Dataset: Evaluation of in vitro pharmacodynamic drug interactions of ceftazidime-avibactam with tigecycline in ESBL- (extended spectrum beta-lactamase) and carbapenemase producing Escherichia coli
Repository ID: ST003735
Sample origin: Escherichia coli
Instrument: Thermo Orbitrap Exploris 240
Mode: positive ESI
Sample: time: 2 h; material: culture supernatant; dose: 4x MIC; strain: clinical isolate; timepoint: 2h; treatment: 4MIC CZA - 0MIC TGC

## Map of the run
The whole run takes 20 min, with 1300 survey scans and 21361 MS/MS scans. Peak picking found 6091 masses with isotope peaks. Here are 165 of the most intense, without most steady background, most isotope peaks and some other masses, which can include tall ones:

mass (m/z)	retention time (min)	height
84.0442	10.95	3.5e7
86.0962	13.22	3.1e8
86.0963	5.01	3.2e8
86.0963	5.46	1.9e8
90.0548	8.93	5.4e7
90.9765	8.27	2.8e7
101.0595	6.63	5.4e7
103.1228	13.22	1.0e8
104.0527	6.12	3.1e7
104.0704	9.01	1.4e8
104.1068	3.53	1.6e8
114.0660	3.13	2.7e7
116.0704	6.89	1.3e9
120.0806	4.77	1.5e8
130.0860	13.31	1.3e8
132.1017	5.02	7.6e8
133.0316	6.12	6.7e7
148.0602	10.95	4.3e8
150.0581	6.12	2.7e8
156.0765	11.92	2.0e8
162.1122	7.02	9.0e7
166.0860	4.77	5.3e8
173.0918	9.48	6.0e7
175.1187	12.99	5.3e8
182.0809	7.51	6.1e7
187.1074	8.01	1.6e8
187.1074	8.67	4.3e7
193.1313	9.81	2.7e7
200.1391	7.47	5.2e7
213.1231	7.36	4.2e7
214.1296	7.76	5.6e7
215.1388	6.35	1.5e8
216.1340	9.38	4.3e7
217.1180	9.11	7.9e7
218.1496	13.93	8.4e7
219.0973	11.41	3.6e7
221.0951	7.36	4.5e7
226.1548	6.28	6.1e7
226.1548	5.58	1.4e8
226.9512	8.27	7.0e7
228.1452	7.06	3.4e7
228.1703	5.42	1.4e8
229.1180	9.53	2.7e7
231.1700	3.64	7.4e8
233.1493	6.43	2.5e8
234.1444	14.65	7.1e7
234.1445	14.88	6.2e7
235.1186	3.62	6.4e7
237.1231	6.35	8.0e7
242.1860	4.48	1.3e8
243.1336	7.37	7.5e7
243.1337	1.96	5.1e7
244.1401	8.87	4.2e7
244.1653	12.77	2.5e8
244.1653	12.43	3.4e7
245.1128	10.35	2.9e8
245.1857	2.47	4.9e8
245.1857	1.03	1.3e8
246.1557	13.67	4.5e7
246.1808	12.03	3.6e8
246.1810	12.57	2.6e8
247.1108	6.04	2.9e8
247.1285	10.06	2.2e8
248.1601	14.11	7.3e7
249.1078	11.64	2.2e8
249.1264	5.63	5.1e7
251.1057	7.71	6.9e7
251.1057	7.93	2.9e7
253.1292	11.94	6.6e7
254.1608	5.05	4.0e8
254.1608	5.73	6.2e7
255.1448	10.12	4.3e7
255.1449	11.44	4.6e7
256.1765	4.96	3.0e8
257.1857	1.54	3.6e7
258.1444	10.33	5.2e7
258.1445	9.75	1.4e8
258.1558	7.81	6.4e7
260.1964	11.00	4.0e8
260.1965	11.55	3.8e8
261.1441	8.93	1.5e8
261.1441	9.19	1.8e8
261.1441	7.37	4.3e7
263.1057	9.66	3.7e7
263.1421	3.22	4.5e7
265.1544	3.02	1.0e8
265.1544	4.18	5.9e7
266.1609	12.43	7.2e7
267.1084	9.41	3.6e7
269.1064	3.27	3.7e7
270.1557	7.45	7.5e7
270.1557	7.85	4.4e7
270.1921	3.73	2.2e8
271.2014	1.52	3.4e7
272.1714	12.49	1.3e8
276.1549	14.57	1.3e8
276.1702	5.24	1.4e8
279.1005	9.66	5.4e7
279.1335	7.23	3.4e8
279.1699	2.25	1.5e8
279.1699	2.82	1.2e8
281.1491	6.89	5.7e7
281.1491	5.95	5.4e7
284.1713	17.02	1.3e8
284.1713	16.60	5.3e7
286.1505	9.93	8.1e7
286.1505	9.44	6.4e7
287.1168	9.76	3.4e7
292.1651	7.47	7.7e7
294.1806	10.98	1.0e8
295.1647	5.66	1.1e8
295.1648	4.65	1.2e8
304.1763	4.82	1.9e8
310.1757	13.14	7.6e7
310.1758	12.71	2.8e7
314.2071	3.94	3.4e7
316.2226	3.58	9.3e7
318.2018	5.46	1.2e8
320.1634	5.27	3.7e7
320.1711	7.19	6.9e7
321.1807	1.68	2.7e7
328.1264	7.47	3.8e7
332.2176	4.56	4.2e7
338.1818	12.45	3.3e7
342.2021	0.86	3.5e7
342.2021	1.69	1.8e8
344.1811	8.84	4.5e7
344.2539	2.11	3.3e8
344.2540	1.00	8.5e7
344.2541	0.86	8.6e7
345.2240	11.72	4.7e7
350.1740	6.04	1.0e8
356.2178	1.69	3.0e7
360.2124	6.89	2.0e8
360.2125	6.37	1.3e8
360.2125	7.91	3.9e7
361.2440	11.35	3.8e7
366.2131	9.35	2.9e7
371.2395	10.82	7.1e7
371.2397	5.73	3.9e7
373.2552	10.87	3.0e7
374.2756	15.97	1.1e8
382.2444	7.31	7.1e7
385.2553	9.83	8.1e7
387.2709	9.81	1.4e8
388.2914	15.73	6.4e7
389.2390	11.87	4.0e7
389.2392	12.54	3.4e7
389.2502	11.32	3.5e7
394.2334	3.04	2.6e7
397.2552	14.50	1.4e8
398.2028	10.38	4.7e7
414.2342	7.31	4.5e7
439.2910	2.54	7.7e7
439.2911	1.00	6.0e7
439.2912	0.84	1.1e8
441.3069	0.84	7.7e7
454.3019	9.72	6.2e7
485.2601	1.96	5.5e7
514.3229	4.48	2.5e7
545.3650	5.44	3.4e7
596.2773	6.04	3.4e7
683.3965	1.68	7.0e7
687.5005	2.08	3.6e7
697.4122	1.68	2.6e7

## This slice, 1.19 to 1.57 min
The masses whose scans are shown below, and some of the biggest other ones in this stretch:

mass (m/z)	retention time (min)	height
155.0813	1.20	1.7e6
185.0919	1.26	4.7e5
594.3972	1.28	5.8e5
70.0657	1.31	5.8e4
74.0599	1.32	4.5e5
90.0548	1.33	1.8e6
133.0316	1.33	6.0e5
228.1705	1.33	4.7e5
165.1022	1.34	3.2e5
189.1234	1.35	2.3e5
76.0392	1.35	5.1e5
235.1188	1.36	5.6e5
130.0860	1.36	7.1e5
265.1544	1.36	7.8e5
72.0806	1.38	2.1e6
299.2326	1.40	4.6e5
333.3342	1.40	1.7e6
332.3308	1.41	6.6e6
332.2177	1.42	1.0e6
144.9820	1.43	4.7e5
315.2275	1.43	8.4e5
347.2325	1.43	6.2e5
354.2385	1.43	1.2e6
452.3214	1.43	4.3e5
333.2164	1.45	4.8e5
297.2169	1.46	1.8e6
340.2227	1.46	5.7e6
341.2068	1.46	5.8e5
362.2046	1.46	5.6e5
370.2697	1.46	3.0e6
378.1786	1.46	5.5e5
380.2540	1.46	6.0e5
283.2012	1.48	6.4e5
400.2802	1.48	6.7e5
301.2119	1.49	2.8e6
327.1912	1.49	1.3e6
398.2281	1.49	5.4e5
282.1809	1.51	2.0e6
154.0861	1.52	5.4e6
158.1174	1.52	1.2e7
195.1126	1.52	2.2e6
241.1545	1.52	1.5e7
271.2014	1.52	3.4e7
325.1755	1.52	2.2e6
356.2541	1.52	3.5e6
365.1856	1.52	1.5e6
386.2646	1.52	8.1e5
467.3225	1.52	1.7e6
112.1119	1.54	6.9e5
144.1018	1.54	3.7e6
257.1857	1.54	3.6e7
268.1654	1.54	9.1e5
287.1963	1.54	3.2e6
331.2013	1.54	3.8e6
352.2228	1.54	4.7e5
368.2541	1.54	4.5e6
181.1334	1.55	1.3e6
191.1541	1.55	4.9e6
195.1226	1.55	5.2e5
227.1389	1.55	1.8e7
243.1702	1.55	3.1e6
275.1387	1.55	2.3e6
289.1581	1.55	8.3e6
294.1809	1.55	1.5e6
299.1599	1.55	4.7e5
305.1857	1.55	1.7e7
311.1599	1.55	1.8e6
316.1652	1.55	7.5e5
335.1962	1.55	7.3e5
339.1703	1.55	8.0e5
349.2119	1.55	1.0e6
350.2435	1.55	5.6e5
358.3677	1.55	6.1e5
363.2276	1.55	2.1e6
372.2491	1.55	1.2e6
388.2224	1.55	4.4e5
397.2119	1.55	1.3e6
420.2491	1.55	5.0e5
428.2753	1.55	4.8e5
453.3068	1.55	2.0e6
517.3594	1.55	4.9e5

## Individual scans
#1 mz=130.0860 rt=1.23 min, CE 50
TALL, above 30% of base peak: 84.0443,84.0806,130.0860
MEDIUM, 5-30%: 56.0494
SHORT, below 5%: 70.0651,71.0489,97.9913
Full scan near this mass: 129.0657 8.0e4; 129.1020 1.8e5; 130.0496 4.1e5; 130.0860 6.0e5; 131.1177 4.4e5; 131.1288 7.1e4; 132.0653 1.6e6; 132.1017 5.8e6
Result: Likely formula C6H11NO2 ([M+H]+, ion C6H12NO2+). Confidence 0.99. Class: Carboxylic acids and derivatives.
Chance of each structure for C6H11NO2 [M+H]+: Pipecolic acid, O=C(O)C1CCCCN1: 0.35; none of these: 0.65
Fragment ions: 56.0494 = C3H6N+; 70.0651 = C4H8N+; 84.0443 = C4H6NO+; 84.0806 = C5H10N+; 130.0860 = C6H12NO2+ precursor

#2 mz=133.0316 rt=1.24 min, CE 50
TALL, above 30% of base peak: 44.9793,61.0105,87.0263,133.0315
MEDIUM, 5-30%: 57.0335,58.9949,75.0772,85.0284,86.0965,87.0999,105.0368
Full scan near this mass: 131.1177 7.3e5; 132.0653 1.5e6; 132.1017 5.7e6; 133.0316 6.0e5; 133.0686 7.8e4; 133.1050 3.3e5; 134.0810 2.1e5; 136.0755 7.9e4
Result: Ion formula C5H9O2S+; adduct and structure open. Confidence 1.00.
Fragment ions: 44.9793 = CHS+; 57.0335 = C3H5O+; 58.9949 = C2H3S+; 61.0105 = C2H5S+; 85.0284 = C4H5O2+; 87.0263 = C4H7S+; 105.0368 = C4H9OS+; 133.0315 = C5H9O2S+ precursor

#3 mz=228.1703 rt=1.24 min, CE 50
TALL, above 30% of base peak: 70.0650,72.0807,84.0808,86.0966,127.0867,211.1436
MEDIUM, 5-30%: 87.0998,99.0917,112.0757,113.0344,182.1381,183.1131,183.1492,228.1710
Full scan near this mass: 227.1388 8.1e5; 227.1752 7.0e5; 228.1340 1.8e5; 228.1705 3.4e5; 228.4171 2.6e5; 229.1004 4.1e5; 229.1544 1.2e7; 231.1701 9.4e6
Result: Ion formula C11H22N3O2+; adduct and structure open. Confidence 0.99.
Chance of each structure for C11H21N3O2 [M+H]+: CC(C)CC1NC(=O)C(CCCN)NC1=O (in silico): 0.07; 3-(4-aminobutyl)-6-propan-2-ylpiperazine-2,5-dione, CC(C)C1NC(=O)C(CCCCN)NC1=O (in silico): 0.04; none of these: 0.89
Fragment ions: 70.0650 = C4H8N+; 72.0807 = C4H10N+; 84.0808 = C5H10N+; 86.0966 = C5H12N+; 99.0917 = C5H11N2+; 112.0757 = C6H10NO+; 113.0344 = C4H5N2O2+; 127.0867 = C6H11N2O+; 183.1131 = C9H15N2O2+; 183.1492 = C10H19N2O+; 211.1436 = C11H19N2O2+; 228.1710 = C11H22N3O2+ precursor

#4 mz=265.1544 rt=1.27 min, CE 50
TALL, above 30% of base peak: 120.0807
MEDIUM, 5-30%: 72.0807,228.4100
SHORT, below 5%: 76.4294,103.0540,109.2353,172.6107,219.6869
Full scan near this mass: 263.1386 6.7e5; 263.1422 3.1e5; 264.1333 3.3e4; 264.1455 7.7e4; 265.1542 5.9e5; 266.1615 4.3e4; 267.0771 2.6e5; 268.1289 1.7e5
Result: Likely Phenylalanylvaline, CC(C)C(NC(=O)C(N)Cc1ccccc1)C(=O)O or a close isomer (C14H20N2O3, [M+H]+). Confidence 0.79.
Fragment ions: 72.0807 = C4H10N+; 103.0540 = C8H7+; 120.0807 = C8H10N+

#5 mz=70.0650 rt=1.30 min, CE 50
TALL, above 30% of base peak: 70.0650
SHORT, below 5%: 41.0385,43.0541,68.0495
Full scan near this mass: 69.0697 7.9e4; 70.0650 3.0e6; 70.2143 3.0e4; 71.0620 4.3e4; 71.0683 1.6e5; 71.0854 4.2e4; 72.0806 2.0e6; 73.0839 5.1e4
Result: Ion formula C4H8N+; adduct and structure open. Confidence 0.99.
Fragment ions: 41.0385 = C3H5+; 43.0541 = C3H7+; 70.0650 = C4H8N+ precursor

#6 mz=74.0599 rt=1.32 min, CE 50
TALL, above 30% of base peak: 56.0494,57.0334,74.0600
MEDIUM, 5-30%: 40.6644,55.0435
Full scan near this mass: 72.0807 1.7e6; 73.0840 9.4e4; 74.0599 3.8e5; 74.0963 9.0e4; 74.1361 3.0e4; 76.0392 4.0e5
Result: Likely formula C3H7NO ([M+H]+, ion C3H8NO+). Confidence 0.83.
Chance of each structure for C3H7NO [M+H]+: Propanamide, CCC(N)=O: 0.35; 2-aminoprop-2-en-1-ol, C=C(N)CO: 0.12; Acetone oxime, CC(C)=NO: 0.09; none of these: 0.44
Fragment ions: 56.0494 = C3H6N+; 57.0334 = C3H5O+; 74.0600 = C3H8NO+ precursor

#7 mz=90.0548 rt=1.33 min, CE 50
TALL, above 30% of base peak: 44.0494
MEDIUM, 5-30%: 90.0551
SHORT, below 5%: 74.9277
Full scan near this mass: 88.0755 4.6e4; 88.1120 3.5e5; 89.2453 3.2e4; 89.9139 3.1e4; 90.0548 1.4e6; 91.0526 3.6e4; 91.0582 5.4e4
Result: Likely formula C3H7NO2 ([M+H]+, ion C3H8NO2+). This scan alone may not settle the call. Confidence 0.73.
Chance of each structure for C3H7NO2 [M+H]+: Alanine, CC(N)C(=O)O: 0.28; none of these: 0.72
Fragment ions: 44.0494 = C2H6N+; 90.0551 = C3H8NO2+ precursor

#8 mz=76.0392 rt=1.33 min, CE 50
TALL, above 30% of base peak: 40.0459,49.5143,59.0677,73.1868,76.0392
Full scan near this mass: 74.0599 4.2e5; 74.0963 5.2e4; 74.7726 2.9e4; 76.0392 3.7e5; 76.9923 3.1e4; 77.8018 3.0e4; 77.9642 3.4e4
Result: Tentative composition C2H6NO2+. This scan alone may not settle the call. Much of the strong signal is not assigned to this ion.

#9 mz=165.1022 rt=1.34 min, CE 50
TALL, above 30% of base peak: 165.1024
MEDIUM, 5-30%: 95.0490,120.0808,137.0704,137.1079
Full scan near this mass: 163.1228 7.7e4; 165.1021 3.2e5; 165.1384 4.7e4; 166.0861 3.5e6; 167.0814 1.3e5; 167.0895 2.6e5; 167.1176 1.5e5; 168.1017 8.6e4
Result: Likely formula C9H12N2O ([M+H]+, ion C9H13N2O+). Confidence 0.85.
Fragment ions: 95.0490 = C6H7O+; 120.0808 = C8H10N+; 137.0704 = C7H9N2O+; 137.1079 = C8H13N2+; 165.1024 = C9H13N2O+ precursor

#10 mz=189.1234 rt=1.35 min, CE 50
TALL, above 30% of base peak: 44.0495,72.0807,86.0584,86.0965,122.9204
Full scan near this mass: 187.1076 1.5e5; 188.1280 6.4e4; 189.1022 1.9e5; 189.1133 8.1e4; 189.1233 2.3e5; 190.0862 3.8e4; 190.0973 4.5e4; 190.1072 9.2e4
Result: Likely formula C8H16N2O3 ([M+H]+, ion C8H17N2O3+). Confidence 0.83. Class: Carboxylic acids and derivatives. The spectrum may be mixed.
Chance of each structure for C8H16N2O3 [M+H]+: Gly-Ile, CCC(C)C(NC(=O)CN)C(=O)O: 0.26; none of these: 0.74
Fragment ions: 44.0495 = C2H6N+; 72.0807 = C4H10N+; 86.0965 = C5H12N+

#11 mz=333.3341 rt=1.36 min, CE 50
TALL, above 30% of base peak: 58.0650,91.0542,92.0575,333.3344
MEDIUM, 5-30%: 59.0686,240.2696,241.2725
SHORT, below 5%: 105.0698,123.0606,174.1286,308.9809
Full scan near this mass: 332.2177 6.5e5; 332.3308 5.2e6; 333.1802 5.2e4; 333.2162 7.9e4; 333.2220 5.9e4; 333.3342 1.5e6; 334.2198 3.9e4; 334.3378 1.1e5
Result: Likely Benzyl-dimethyl-tetradecylammonium, CCCCCCCCCCCCCC[N+](C)(C)Cc1ccccc1 or a close isomer (C23H42N, [M]+). What was isolated is the M+1 isotope of that ion. Confidence 0.89.

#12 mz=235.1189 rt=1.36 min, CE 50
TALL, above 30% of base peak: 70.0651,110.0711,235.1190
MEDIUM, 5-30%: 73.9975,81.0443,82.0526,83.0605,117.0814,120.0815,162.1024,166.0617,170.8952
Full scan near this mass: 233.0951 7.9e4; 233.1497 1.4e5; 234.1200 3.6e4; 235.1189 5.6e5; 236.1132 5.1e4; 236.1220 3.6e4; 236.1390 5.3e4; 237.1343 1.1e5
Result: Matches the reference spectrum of Cyclo(his-pro). Formula C11H14N4O2, ion [M+H]+, structure O=C1NC(Cc2cnc[nH]2)C(=O)N2CCCC12. Compound class: Carboxylic acids and derivatives.
Fragment ions: 70.0651 = C4H8N+; 81.0443 = C4H5N2+; 83.0605 = C4H7N2+; 110.0711 = C5H8N3+; 162.1024 = C9H12N3+; 166.0617 = C7H8N3O2+; 235.1190 = C11H15N4O2+ precursor

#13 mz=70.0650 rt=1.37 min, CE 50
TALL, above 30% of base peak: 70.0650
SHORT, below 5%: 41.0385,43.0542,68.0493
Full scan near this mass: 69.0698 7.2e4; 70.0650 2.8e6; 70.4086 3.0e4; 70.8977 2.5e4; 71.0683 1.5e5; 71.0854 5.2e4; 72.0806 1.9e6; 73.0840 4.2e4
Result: Ion formula C4H8N+; adduct and structure open. Confidence 0.99.
Fragment ions: 41.0385 = C3H5+; 43.0542 = C3H7+; 70.0650 = C4H8N+ precursor

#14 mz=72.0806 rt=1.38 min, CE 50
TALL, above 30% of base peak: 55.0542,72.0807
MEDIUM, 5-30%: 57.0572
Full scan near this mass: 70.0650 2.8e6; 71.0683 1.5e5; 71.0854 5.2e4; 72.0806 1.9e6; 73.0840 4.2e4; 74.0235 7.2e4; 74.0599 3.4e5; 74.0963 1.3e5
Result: Ion formula C4H10N+; adduct and structure open. May be an in-source fragment. Confidence 1.00.
Fragment ions: 55.0542 = C4H7+; 72.0807 = C4H10N+ precursor

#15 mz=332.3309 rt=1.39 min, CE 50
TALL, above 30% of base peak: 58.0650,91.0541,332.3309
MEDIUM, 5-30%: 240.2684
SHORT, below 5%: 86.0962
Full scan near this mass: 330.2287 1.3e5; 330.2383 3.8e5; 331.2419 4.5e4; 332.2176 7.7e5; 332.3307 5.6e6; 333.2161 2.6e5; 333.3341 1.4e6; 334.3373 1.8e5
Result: Ion formula C23H42N+; adduct and structure open. Confidence 1.00. Class: Benzene and substituted derivatives.
Fragment ions: 58.0650 = C3H8N+; 91.0541 = C7H7+; 240.2684 = C16H34N+; 332.3309 = C23H42N+ precursor

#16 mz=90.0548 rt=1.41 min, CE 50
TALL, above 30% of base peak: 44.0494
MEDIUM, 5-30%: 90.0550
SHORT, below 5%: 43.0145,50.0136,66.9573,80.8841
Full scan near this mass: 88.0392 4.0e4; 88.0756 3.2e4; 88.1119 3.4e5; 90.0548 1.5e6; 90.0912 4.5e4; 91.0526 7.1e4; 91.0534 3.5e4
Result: Ion formula C3H8NO2+; adduct and structure open. This scan alone may not settle the call. Confidence 0.98.
Chance of each structure for C3H7NO2 [M+H]+: Alanine, CC(N)C(=O)O: 0.10; beta-Alanine, NCCC(=O)O: 0.04; Sarcosine, CNCC(=O)O: 0.03; none of these: 0.83
Fragment ions: 44.0494 = C2H6N+; 90.0550 = C3H8NO2+ precursor

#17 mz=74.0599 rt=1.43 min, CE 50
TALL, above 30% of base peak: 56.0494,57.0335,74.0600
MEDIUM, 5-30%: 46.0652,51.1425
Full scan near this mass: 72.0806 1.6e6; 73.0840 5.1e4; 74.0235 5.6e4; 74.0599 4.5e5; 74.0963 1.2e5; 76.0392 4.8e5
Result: Likely formula C3H7NO ([M+H]+, ion C3H8NO+). Confidence 0.89.
Chance of each structure for C3H7NO [M+H]+: Aminoacetone, CC(=O)CN: 0.39; Propanamide, CCC(N)=O: 0.09; 2-aminoprop-2-en-1-ol, C=C(N)CO: 0.03; none of these: 0.49
Fragment ions: 46.0652 = C2H8N+; 56.0494 = C3H6N+; 57.0335 = C3H5O+; 74.0600 = C3H8NO+ precursor

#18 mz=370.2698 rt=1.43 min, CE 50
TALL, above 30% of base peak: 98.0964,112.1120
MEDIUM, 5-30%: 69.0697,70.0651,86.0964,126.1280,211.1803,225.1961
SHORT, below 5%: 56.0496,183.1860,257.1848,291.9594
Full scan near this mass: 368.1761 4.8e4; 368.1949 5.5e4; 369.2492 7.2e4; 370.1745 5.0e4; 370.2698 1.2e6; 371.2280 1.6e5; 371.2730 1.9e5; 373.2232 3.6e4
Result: Likely formula C19H35N3O4 ([M+H]+, ion C19H36N3O4+). Confidence 0.89.
Fragment ions: 56.0496 = C3H6N+; 69.0697 = C5H9+; 70.0651 = C4H8N+; 86.0964 = C5H12N+; 98.0964 = C6H12N+; 112.1120 = C7H14N+; 126.1280 = C8H16N+; 211.1803 = C12H23N2O+; 225.1961 = C13H25N2O+

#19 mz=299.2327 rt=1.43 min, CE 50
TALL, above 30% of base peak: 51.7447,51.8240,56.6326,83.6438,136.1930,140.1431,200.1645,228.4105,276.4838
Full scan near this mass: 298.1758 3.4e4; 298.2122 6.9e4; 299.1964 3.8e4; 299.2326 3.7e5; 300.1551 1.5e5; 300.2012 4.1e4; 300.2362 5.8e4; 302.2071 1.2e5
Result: Ion formula C16H31N2O3+; adduct and structure open. This scan alone may not settle the call. Much of the strong signal is not assigned to this ion.

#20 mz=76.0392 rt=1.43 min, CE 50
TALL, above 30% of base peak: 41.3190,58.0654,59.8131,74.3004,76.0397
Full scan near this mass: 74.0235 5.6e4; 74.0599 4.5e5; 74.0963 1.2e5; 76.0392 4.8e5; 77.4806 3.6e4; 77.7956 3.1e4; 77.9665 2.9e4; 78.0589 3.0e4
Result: Tentative composition C2H6NO2+. This scan alone may not settle the call. Much of the strong signal is not assigned to this ion.

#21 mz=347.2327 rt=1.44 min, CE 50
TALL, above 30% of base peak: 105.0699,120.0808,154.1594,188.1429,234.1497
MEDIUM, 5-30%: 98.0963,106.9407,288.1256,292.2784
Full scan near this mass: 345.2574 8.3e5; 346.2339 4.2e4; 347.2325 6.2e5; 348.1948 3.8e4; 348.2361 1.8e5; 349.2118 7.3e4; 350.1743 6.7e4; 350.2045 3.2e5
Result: Likely formula C20H30N2O3 ([M+H]+, ion C20H31N2O3+). Confidence 0.88. Class: Carboxylic acids and derivatives.
Fragment ions: 98.0963 = C6H12N+; 105.0699 = C8H9+; 120.0808 = C8H10N+; 154.1594 = C10H20N+; 188.1429 = C13H18N+

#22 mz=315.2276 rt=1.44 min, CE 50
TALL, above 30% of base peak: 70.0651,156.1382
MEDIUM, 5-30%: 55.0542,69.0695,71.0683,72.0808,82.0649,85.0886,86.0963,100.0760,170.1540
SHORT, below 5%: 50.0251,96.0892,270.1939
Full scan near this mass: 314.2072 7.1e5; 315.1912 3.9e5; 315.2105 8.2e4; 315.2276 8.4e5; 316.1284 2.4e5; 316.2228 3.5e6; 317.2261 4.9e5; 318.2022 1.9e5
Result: Likely formula C16H30N2O4 ([M+H]+, ion C16H31N2O4+). Confidence 0.96. Class: Carboxylic acids and derivatives.
Fragment ions: 55.0542 = C4H7+; 69.0695 = C5H9+; 70.0651 = C4H8N+; 72.0808 = C4H10N+; 82.0649 = C5H8N+; 86.0963 = C5H12N+; 100.0760 = C5H10NO+; 156.1382 = C9H18NO+; 170.1540 = C10H20NO+

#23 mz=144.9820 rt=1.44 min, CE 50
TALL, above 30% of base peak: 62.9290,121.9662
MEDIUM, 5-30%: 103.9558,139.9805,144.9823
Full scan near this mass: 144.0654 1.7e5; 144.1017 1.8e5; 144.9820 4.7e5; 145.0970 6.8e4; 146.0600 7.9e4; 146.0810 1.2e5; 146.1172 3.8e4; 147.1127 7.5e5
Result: Likely inorganic or metal-containing ion. Confidence 0.65.

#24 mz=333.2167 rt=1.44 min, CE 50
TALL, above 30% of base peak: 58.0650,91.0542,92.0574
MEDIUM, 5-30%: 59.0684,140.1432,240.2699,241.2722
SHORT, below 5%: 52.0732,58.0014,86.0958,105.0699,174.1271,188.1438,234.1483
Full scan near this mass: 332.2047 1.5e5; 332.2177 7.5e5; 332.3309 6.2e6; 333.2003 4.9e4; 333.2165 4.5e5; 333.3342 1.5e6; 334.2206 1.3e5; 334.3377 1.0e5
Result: Tentative composition C19H29N2O3+. Confidence 0.76. The spectrum may be mixed.
Fragment ions: 58.0650 = C3H8N+; 91.0542 = C7H7+; 140.1432 = C9H18N+; 234.1483 = C14H20NO2+

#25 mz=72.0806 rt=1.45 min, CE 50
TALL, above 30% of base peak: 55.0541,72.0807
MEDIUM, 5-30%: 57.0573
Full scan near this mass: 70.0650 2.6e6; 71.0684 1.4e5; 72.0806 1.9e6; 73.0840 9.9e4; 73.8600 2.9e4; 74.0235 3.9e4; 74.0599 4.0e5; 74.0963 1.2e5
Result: Ion formula C4H10N+; adduct and structure open. May be an in-source fragment. Confidence 1.00.
Fragment ions: 55.0541 = C4H7+; 72.0807 = C4H10N+ precursor

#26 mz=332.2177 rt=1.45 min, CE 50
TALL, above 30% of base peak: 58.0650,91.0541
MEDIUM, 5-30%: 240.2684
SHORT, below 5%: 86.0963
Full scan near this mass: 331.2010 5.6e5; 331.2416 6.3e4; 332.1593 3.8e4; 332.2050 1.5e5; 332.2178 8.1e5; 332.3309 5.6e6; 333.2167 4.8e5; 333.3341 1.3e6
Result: Tentative composition C15H30N3O5+. Another ion of the same compound would help confirm this. Confidence 0.88. The spectrum may be mixed.
Fragment ions: 58.0650 = C3H8N+; 91.0541 = C7H7+

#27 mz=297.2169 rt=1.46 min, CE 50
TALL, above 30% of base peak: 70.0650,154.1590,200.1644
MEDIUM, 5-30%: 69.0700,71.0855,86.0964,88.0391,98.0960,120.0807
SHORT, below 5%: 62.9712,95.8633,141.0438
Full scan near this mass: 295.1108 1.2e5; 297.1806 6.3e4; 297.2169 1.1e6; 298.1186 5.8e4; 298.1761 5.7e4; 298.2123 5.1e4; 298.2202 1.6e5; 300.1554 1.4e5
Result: Ion formula C16H29N2O3+; adduct and structure open. Confidence 0.97. Class: Carboxylic acids and derivatives.
Fragment ions: 69.0700 = C5H9+; 70.0650 = C4H8N+; 71.0855 = C5H11+; 86.0964 = C5H12N+; 88.0391 = C3H6NO2+; 98.0960 = C6H12N+; 120.0807 = C8H10N+; 154.1590 = C10H20N+; 200.1644 = C11H22NO2+

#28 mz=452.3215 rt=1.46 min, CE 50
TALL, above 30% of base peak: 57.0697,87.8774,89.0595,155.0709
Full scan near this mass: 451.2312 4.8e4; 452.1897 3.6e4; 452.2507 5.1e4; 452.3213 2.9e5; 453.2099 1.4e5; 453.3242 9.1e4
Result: Tentatively Bis[2-(2-butoxyethoxy)ethyl] hexandioate, CCCCOCCOCCOC(=O)CCCCC(=O)OCCOCCOCCCC (C22H42O8, [M+NH4]+). This scan alone may not settle the call. Confidence 0.68.
Chance of each structure for C22H42O8 [M+NH4]+: Bis[2-(2-butoxyethoxy)ethyl] hexandioate, CCCCOCCOCCOC(=O)CCCCC(=O)OCCOCCOCCCC: 0.68; bis[2-[2-(2-methylpropoxy)ethoxy]ethyl] hexanedioate, CC(C)COCCOCCOC(=O)CCCCC(=O)OCCOCCOCC(C)C: 0.04; none of these: 0.28
Fragment ions: 57.0697 = C4H9+; 89.0595 = C4H9O2+; 155.0709 = C8H11O3+

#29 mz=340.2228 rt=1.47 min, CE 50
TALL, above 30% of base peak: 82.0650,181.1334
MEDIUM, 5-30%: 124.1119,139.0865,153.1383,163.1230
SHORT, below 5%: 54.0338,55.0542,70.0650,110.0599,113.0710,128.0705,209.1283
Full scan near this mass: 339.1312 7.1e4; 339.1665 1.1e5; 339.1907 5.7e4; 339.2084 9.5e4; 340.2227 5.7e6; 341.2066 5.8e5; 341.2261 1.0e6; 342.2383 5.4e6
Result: Tentative composition C17H30N3O4+. Confidence 0.73. Class: Carboxylic acids and derivatives.
Fragment ions: 82.0650 = C5H8N+; 124.1119 = C8H14N+; 139.0865 = C7H11N2O+; 153.1383 = C9H17N2+; 163.1230 = C10H15N2+; 181.1334 = C10H17N2O+

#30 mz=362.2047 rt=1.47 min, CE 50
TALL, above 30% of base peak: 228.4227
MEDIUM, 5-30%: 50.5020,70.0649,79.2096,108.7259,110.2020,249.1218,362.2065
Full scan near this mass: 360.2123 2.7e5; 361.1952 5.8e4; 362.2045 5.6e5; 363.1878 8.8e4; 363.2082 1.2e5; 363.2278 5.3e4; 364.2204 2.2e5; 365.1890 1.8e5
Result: Appears at about the same time as scan 29, and together they fit one molecule, C17H29N3O4, as [M+H]+ there and [M+Na]+ here. That would make the ion C17H29N3NaO4+.

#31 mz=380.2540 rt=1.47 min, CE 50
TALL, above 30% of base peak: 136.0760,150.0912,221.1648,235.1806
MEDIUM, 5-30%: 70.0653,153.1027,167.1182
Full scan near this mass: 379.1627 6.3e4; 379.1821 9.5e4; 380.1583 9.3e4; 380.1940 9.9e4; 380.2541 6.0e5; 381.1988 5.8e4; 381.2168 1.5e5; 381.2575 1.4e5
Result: Tentative composition C20H34N3O4+. Confidence 0.68.
Fragment ions: 70.0653 = C4H8N+; 136.0760 = C8H10NO+; 150.0912 = C9H12NO+; 153.1027 = C8H13N2O+; 167.1182 = C9H15N2O+; 221.1648 = C13H21N2O+; 235.1806 = C14H23N2O+

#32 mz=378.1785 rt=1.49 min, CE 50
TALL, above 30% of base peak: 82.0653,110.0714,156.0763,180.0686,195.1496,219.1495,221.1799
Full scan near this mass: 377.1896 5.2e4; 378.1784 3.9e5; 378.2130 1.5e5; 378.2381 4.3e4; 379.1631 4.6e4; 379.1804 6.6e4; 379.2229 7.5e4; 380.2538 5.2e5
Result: Comes out with scan 29, and the two masses fit one molecule, C17H29N3O4, as [M+H]+ there and [M+K]+ here. The ion is then C17H29KN3O4+.
Fragment ions: 82.0653 = C5H8N+; 110.0714 = C5H8N3+; 156.0763 = C6H10N3O2+; 180.0686 = C12H8N2+•; 195.1496 = C11H19N2O+; 219.1495 = C13H19N2O+

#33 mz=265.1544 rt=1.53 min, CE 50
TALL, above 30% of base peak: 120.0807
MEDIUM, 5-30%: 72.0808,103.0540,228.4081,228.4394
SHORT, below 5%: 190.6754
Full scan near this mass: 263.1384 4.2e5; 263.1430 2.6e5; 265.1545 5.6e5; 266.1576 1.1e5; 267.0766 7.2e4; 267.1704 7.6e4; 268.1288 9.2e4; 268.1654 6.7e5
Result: Likely Phenylalanylvaline, CC(C)C(NC(=O)C(N)Cc1ccccc1)C(=O)O or a close isomer (C14H20N2O3, [M+H]+). Confidence 0.79. Class: Carboxylic acids and derivatives.
Fragment ions: 72.0808 = C4H10N+; 103.0540 = C8H7+; 120.0807 = C8H10N+

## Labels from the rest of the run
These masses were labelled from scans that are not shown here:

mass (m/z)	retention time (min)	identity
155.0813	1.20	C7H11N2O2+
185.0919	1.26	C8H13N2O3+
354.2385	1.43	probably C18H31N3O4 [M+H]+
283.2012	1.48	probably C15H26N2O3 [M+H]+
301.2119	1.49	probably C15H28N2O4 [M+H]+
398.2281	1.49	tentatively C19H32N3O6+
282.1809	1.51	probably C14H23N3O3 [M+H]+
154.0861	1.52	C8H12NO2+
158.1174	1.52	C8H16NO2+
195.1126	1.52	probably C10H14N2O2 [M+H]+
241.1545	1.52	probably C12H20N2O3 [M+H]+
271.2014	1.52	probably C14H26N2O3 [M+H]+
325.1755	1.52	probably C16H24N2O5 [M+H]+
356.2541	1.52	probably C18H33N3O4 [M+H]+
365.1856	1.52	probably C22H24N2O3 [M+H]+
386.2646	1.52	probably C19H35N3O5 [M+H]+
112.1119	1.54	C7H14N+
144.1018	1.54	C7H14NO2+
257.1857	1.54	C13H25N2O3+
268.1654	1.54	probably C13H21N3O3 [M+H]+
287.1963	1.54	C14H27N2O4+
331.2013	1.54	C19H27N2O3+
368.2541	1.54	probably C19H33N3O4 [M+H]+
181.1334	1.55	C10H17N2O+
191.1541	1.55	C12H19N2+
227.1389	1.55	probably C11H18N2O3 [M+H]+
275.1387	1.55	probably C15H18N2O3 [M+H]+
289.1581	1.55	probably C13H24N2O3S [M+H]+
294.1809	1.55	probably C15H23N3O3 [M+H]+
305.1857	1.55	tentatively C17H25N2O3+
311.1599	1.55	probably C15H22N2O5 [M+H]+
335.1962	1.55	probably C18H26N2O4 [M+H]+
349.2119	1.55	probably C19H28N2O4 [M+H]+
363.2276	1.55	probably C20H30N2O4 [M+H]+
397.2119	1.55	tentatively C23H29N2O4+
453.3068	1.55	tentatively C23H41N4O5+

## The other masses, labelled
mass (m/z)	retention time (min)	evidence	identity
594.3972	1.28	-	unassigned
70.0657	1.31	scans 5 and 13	C4H8N+
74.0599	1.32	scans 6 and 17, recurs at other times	probably C3H7NO [M+H]+ (perhaps background, or a peak's tail)
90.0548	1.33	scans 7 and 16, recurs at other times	probably C3H7NO2 [M+H]+ (perhaps background, or a peak's tail)
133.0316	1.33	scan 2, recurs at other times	C5H9O2S+ (perhaps background, or a peak's tail)
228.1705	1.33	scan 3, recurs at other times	C11H22N3O2+ (perhaps background, or a peak's tail)
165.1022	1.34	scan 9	probably C9H12N2O [M+H]+
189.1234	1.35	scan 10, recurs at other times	probably C8H16N2O3 [M+H]+ (the spectrum may be mixed) (perhaps background, or a peak's tail)
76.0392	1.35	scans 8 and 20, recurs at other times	tentatively C2H6NO2+ (the spectrum may be mixed) (perhaps background, or a peak's tail)
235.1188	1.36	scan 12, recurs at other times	putatively Cyclo(his-pro), C11H14N4O2 [M+H]+ (perhaps background, or a peak's tail)
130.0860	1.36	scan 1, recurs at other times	probably C6H11NO2 [M+H]+ (perhaps background, or a peak's tail)
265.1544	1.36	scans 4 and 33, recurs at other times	likely Phenylalanylvaline or an isomer, C14H20N2O3 [M+H]+ (perhaps background, or a peak's tail)
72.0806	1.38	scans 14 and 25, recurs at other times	C4H10N+ (perhaps background, or a peak's tail)
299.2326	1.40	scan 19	probably C16H31N2O3+ (the spectrum may be mixed)
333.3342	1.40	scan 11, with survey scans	probably an isotope peak of 332.3308
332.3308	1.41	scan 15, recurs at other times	C23H42N+ (perhaps background, or a peak's tail)
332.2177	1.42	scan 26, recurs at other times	tentatively C15H30N3O5+ (the spectrum may be mixed) (perhaps background, or a peak's tail)
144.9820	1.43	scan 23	probably an inorganic or metal-containing ion
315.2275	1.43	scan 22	probably C16H30N2O4 [M+H]+
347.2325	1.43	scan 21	probably C20H30N2O3 [M+H]+
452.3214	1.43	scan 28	tentatively Bis[2-(2-butoxyethoxy)ethyl] hexandioate, C22H42O8 [M+NH4]+, usually a lab contaminant
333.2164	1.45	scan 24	tentatively C19H29N2O3+ (the spectrum may be mixed)
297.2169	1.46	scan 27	C16H29N2O3+
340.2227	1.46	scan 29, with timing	probably [M+H]+ of the molecule that gives 378.1786 (C17H29N3O4)
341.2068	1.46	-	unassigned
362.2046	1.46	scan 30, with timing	probably [M+Na]+ of the molecule that gives 378.1786 (C17H29N3O4)
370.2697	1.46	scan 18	probably C19H35N3O4 [M+H]+
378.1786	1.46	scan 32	probably C17H29N3O4 [M+K]+
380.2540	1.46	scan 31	tentatively C20H34N3O4+
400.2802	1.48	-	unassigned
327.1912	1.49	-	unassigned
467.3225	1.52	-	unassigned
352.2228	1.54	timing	probably [M+NH4]+ of the molecule that gives 335.1962 (C18H26N2O4)
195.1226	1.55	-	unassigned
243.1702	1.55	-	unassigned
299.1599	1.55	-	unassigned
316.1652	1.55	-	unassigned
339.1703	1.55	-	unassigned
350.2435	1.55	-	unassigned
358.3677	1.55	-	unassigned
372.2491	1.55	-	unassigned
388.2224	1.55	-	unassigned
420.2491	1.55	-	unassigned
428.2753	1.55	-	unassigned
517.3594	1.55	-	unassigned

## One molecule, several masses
- At 1.46 min, 3 masses probably come from one molecule, C17H29N3O4: 378.1786 [M+K]+, 340.2227 [M+H]+ and 362.2046 [M+Na]+.
- At 1.55 min, 2 masses probably come from one molecule, C18H26N2O4: 335.1962 [M+H]+ and 352.2228 [M+NH4]+.